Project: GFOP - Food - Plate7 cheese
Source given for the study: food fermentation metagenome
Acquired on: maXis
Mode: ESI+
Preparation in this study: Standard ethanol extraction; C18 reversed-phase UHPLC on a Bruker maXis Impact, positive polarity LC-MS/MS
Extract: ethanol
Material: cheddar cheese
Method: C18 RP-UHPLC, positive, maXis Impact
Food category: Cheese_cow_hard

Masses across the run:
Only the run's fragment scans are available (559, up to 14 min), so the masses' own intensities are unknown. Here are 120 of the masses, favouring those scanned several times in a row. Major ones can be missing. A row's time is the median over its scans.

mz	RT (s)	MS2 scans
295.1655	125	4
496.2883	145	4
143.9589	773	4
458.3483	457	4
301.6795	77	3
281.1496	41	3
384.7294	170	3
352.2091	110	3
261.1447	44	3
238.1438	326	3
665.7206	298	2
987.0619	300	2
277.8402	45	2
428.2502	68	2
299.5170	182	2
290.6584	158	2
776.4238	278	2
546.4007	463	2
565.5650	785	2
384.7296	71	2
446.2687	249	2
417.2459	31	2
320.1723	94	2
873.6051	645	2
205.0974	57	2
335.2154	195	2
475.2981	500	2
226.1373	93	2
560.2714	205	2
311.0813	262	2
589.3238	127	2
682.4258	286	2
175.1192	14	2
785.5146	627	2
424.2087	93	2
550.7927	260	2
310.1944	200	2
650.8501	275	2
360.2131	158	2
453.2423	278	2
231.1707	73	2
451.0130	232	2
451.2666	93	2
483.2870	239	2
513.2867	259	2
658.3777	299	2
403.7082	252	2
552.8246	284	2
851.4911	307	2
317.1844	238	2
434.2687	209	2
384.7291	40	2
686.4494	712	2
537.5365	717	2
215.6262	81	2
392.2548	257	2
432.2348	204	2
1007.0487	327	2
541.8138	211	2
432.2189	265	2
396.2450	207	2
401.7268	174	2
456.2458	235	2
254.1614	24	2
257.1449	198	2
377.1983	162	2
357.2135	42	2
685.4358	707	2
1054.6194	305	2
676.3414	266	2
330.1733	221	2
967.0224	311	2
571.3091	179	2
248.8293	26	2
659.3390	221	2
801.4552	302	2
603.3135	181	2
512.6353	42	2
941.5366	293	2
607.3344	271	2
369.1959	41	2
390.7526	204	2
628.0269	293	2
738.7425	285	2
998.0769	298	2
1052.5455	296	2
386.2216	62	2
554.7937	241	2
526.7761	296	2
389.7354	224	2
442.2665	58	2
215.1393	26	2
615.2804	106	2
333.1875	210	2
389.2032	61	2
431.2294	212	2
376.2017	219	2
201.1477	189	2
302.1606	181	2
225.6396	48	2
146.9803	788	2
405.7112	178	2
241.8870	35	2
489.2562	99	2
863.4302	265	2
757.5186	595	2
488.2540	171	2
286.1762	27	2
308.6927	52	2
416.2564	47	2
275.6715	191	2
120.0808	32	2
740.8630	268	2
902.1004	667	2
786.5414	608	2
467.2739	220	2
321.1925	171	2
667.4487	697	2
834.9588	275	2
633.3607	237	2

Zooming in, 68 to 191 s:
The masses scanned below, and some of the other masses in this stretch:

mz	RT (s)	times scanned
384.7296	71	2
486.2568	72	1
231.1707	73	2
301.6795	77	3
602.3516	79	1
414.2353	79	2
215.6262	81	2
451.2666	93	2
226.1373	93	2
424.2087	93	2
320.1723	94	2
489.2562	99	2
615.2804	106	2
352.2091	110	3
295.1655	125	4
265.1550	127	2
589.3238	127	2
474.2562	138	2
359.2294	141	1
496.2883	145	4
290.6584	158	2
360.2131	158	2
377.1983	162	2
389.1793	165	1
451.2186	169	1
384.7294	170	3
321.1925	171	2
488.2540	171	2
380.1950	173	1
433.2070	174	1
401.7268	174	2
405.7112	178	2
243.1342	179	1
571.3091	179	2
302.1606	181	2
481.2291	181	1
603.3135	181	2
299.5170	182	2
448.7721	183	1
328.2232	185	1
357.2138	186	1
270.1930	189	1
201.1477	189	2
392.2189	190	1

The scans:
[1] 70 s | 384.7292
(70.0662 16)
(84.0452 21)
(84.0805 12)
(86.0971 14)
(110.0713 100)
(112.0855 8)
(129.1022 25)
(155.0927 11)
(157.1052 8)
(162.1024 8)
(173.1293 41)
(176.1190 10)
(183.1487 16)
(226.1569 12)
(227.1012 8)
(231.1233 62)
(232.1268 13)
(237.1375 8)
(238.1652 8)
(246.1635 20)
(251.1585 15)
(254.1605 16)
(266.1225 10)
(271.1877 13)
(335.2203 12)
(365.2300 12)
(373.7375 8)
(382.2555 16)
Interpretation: Fragments with one fitting formula: 162.1024 C9H12N3+, 155.0927 C6H11N4O+, 129.1022 C6H13N2O+, 110.0713 C5H8N3+, 84.0805 C5H10N+. Often a marker: 110.0713 (histidine immonium); isomers are possible. Formula: undetermined. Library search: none.

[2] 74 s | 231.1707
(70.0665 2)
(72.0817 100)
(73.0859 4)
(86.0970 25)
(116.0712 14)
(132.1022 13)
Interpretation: Ion C11H23N2O3+, likely [M+H]+ of C11H22N2O3; structure open. A better scan would help confirm this. Confidence 0.92.

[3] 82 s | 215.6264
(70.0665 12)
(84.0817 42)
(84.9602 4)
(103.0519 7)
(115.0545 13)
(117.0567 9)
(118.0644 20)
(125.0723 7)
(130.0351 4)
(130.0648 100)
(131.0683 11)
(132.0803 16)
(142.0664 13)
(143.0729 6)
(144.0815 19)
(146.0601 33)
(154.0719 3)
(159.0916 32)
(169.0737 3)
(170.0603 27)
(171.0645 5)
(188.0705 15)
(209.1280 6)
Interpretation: Formula: undetermined. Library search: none.

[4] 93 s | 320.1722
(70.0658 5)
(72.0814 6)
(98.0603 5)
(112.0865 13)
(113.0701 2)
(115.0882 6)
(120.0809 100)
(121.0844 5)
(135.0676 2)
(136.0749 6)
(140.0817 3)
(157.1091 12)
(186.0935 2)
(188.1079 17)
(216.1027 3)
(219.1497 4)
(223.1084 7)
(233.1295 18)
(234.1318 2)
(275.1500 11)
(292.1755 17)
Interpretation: Neutral losses: CH3NO to 275.1500. Fragments with one fitting formula: 120.0809 C8H10N+, 112.0865 C5H10N3+, 72.0814 C4H10N+. Often a marker: 120.0809 (phenylalanine immonium); isomers are possible. Formula candidates: C15H22N5O3+, score 0.27. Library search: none.

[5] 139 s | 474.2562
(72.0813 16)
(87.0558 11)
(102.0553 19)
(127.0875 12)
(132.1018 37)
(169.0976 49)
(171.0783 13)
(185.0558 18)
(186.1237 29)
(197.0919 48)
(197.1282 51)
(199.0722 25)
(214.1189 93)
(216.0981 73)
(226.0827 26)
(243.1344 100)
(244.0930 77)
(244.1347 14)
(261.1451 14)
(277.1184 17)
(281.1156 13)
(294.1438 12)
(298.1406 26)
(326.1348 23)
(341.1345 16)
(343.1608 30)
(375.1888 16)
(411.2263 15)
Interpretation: Fragment formulas: 244.0930 C9H14N3O5+, 243.1344 C11H19N2O4+, 214.1189 C9H16N3O3+. Ion C20H36N5O8+, likely [M+H]+ of C20H35N5O8; structure open. Confidence 0.98.
Ranked candidates for C20H35N5O8 [M+H]+:
- CC(C)CC(NC(=O)C(CCC(=O)O)NC(=O)C(CC(N)=O)NC(=O)C(N)C(C)C)C(=O)O (in silico): 11%
- CCC(C)C(NC(=O)C(CCC(=O)O)NC(=O)C(CC(N)=O)NC(=O)C(N)C(C)C)C(=O)O (in silico): 4%
- other: 85%

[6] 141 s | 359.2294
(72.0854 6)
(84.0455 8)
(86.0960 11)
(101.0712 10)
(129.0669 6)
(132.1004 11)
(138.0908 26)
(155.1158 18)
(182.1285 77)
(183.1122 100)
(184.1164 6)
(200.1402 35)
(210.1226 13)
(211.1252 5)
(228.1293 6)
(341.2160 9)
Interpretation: [M+H]+ of C16H30N4O5; a weak lead is Gln-Val-Leu, CC(C)CC(NC(=O)C(NC(=O)C(N)CCC(N)=O)C(C)C)C(=O)O or something close to it. Confidence 0.52. Class: Carboxylic acids and derivatives.
Ranked candidates for C16H30N4O5 [M+H]+:
- Gln-Val-Leu, CC(C)CC(NC(=O)C(NC(=O)C(N)CCC(N)=O)C(C)C)C(=O)O: 37%
- Gln-Val-Ile, CCC(C)C(NC(=O)C(NC(=O)C(N)CCC(N)=O)C(C)C)C(=O)O: 11%
- other: 52%

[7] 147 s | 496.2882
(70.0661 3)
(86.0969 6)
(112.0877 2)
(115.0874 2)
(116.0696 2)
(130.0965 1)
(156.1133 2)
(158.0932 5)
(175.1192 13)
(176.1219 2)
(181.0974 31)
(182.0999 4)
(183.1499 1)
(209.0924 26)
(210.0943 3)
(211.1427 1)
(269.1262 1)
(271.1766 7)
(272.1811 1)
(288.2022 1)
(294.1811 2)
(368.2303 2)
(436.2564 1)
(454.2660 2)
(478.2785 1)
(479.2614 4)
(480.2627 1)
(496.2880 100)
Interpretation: Fragment formulas: 209.0924 C10H13N2O3+, 181.0974 C9H13N2O2+, 175.1192 C6H15N4O2+. Ion C22H38N7O6+, likely [M+H]+ of C22H37N7O6; structure open. Confidence 0.99.

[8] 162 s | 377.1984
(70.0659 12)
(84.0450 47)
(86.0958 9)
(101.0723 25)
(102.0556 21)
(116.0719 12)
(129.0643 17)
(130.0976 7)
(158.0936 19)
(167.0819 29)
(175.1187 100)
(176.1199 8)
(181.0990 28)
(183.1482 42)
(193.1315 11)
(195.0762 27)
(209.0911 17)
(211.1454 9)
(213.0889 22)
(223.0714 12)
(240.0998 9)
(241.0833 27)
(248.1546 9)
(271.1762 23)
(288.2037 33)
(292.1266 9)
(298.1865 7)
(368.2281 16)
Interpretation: Fragments with one fitting formula: 167.0819 C8H11N2O2+, 130.0976 C5H12N3O+, 84.0450 C4H6NO+. Often a marker: 84.0450 (glutamate or glutamine fragment); isomers are possible. Formula: undetermined. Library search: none.

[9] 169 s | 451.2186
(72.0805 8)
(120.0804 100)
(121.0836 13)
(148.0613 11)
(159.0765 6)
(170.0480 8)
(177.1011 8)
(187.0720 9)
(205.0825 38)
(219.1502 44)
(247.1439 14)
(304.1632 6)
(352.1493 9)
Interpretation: Ion C21H31N4O7+, likely [M+H]+ of C21H30N4O7; structure open. Confidence 0.98. Class: Polypeptides.
Ranked candidates for C21H30N4O7 [M+H]+:
- CC(C)C(NC(=O)C(N)Cc1ccccc1)C(=O)NCC(=O)NC(CCC(=O)O)C(=O)O (in silico): 16%
- other: 84%

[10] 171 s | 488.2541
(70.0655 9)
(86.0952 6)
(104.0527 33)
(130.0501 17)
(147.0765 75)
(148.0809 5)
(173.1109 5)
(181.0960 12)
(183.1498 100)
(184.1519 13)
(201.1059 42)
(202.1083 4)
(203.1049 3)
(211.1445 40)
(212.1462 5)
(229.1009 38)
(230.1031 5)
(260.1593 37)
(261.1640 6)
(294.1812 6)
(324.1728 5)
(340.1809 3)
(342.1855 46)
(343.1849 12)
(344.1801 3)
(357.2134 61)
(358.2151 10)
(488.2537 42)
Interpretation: Peaks explained: 357.2134 C16H29N4O5+, 342.1855 C16H28N3O3S+, 211.1445 C11H19N2O2+, 201.1059 C9H17N2OS+, 183.1498 C10H19N2O+, 147.0765 C5H11N2O3+. Ion C21H38N5O6S+, likely [M+H]+ of C21H37N5O6S; structure open. Confidence 0.99.
Ranked candidates for C21H37N5O6S [M+H]+:
- CSCCC(N)C(=O)N1CCCC1C(=O)NC(CC(C)C)C(=O)NC(CCC(N)=O)C(=O)O (in silico): 11%
- CCC(C)C(NC(=O)C1CCCN1C(=O)C(N)CCSC)C(=O)NC(CCC(N)=O)C(=O)O (in silico): 6%
- other: 83%

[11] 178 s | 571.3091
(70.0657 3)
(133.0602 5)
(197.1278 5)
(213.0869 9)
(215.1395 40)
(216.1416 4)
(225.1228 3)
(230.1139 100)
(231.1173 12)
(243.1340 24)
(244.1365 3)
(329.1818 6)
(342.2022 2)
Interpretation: Assigned product ions: 243.1340 C11H19N2O4+, 230.1139 C9H16N3O4+, 215.1395 C10H19N2O3+. Ion C25H43N6O9+, likely [M+H]+ of C25H42N6O9; structure open. Confidence 0.99.
Ranked candidates for C25H42N6O9 [M+H]+:
- CCC(C)C(NC(=O)C(N)CCC(=O)O)C(=O)NC(C(=O)N1CCCC1C(=O)NC(CC(N)=O)C(=O)O)C(C)C: 49%
- other: 51%

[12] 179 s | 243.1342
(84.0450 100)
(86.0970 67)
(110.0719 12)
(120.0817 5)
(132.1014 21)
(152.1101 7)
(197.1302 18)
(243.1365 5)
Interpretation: Fragments: 132.1014 C6H14NO2+, 86.0970 C5H12N+, 84.0450 C4H6NO+. The ion is C11H19N2O4+. Confidence 1.00. Class: Carboxylic acids and derivatives.

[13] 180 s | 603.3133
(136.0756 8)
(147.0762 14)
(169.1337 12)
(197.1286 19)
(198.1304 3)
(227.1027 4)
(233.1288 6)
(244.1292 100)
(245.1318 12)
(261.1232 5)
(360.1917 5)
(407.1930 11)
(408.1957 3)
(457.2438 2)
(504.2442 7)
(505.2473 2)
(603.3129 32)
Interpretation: [M+H]+ of C29H42N6O8; probably CC(C)C(N)C(=O)N1CCCC1C(=O)NC(Cc1ccc(O)cc1)C(=O)N1CCCC1C(=O)NC(CCC(N)=O)C(=O)O or a near isomer. Confidence 0.78. Class: Polypeptides.

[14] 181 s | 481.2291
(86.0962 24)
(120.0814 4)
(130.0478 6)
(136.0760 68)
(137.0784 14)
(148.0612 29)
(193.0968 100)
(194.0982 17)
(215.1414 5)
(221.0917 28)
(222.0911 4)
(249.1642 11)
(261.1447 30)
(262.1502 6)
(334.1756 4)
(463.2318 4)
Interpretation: Ion C22H33N4O8+, likely [M+H]+ of C22H32N4O8; structure open. Confidence 0.95. Class: Polypeptides.
Ranked candidates for C22H32N4O8 [M+H]+:
- CC(C)CC(NC(=O)C(Cc1ccc(O)cc1)NC(=O)CN)C(=O)NC(CCC(=O)O)C(=O)O (in silico): 17%
- other: 83%

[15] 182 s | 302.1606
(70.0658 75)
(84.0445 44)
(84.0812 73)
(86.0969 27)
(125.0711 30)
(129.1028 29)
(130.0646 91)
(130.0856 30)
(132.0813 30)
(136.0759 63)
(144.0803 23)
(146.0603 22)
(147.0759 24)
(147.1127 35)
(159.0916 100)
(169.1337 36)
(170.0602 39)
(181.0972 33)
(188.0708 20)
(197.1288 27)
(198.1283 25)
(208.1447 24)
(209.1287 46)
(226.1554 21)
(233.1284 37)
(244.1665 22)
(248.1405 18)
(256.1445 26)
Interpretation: Fragments with one fitting formula: 159.0916 C10H11N2+, 136.0759 C8H10NO+, 130.0646 C9H8N+, 84.0812 C5H10N+, 84.0445 C4H6NO+. Often a marker: 159.0916 (tryptophan immonium), 136.0759 (tyrosine immonium), 130.0646 (indole methylene); isomers are possible. Formula: undetermined. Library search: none.

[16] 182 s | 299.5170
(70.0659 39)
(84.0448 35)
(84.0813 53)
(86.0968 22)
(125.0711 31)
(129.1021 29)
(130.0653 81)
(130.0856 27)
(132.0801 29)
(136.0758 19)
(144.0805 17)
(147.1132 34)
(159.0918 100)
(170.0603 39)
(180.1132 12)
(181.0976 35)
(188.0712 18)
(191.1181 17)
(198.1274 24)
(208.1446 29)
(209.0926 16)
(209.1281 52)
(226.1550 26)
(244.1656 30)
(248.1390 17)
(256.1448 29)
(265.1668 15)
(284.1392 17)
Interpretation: Fragments with one fitting formula: 86.0968 C5H12N+, 84.0813 C5H10N+, 84.0448 C4H6NO+. Often a marker: 86.0968 (leucine or isoleucine immonium), 84.0813 (lysine or pipecolate immonium), 84.0448 (glutamate or glutamine fragment); isomers are possible. Formula: undetermined. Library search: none.

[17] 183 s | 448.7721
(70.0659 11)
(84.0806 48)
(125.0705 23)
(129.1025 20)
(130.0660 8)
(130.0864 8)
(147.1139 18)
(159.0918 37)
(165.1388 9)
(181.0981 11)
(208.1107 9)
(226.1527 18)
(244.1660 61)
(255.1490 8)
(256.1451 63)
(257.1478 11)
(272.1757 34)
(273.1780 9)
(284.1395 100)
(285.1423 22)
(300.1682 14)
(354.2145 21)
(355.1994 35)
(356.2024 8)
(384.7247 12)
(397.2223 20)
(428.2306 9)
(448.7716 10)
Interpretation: Fragments with one fitting formula: 165.1388 C10H17N2+, 159.0918 C10H11N2+, 130.0864 C6H12NO2+, 129.1025 C6H13N2O+, 84.0806 C5H10N+. Often a marker: 159.0918 (tryptophan immonium), 84.0806 (lysine or pipecolate immonium); isomers are possible. Formula: undetermined. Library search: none.

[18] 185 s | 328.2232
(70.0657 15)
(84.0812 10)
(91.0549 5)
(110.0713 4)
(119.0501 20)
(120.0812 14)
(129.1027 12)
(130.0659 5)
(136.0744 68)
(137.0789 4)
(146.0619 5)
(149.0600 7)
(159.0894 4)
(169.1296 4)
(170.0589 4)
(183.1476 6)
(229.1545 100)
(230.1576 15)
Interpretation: Ion C16H30N3O4+, likely [M+H]+ of C16H29N3O4; structure open. Confidence 0.97.
Ranked candidates for C16H29N3O4 [M+H]+:
- Diprotin B, CC(C)CC(NC(=O)C1CCCN1C(=O)C(N)C(C)C)C(=O)O: 31%
- CCC(C)C(NC(=O)C1CCCN1C(=O)C(N)C(C)C)C(=O)O: 10%
- other: 59%

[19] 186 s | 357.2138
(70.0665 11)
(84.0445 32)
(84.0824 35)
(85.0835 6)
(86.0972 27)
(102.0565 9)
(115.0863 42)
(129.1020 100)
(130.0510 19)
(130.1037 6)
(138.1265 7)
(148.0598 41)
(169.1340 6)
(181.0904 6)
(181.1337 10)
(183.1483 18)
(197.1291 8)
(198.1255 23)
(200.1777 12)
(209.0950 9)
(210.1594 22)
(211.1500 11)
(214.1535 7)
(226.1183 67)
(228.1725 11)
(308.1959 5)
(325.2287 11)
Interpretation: Ion C16H29N4O5+, likely [M+H]+ of C16H28N4O5; structure open. Confidence 0.83.

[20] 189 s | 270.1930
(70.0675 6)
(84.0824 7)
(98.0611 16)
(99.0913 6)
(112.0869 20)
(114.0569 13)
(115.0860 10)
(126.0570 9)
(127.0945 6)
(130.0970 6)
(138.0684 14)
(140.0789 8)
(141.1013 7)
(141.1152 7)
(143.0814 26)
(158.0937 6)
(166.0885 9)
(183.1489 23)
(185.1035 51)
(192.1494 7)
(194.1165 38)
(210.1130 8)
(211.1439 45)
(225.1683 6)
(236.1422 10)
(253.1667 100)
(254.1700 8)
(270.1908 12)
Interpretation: Ion formula probably C12H24N5O2+. Confidence 0.70.

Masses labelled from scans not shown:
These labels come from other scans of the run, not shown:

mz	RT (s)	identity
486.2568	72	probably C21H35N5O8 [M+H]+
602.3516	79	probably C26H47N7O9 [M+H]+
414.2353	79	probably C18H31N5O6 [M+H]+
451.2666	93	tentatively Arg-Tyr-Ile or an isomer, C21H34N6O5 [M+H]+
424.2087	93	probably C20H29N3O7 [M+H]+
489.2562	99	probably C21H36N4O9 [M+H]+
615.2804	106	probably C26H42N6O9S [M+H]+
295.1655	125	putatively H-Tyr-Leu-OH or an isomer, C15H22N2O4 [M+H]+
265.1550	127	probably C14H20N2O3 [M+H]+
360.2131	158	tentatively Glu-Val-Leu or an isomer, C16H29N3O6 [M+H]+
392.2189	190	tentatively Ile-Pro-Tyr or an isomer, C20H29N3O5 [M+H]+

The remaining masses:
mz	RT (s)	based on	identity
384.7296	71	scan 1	not assigned
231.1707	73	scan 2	probably C11H22N2O3 [M+H]+
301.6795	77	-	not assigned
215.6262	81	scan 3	not assigned
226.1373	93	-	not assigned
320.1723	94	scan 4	not assigned
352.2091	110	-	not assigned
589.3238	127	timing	probably [2M+H]+ of the molecule that gives 295.1655 (putatively H-Tyr-Leu-OH or an isomer)
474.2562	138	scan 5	probably C20H35N5O8 [M+H]+
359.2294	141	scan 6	tentatively Gln-Val-Leu or an isomer, C16H30N4O5 [M+H]+
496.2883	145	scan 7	probably C22H37N7O6 [M+H]+
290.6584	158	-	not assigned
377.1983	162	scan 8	not assigned
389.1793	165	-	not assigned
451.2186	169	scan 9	probably C21H30N4O7 [M+H]+
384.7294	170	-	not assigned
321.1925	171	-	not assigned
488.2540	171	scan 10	probably C21H37N5O6S [M+H]+
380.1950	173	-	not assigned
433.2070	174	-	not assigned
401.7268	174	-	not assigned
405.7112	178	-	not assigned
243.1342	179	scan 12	C11H19N2O4+
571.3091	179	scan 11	probably C25H42N6O9 [M+H]+
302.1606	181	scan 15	not assigned
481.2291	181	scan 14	probably C22H32N4O8 [M+H]+
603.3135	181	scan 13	likely CC(C)C(N)C(=O)N1CCCC1C(=O)NC(Cc1ccc(O)cc1)C(=O)N1CCCC1C(=O)NC(CCC(N)=O)C(=O)O or an isomer, C29H42N6O8 [M+H]+
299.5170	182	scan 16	not assigned
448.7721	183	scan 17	not assigned
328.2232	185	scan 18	probably C16H29N3O4 [M+H]+
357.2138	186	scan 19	probably C16H28N4O5 [M+H]+
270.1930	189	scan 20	tentatively C12H24N5O2+
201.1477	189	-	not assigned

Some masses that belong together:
- At 125 s, 2 masses probably come from one molecule, putatively H-Tyr-Leu-OH or an isomer (C15H22N2O4): 295.1655 [M+H]+ and 589.3238 [2M+H]+.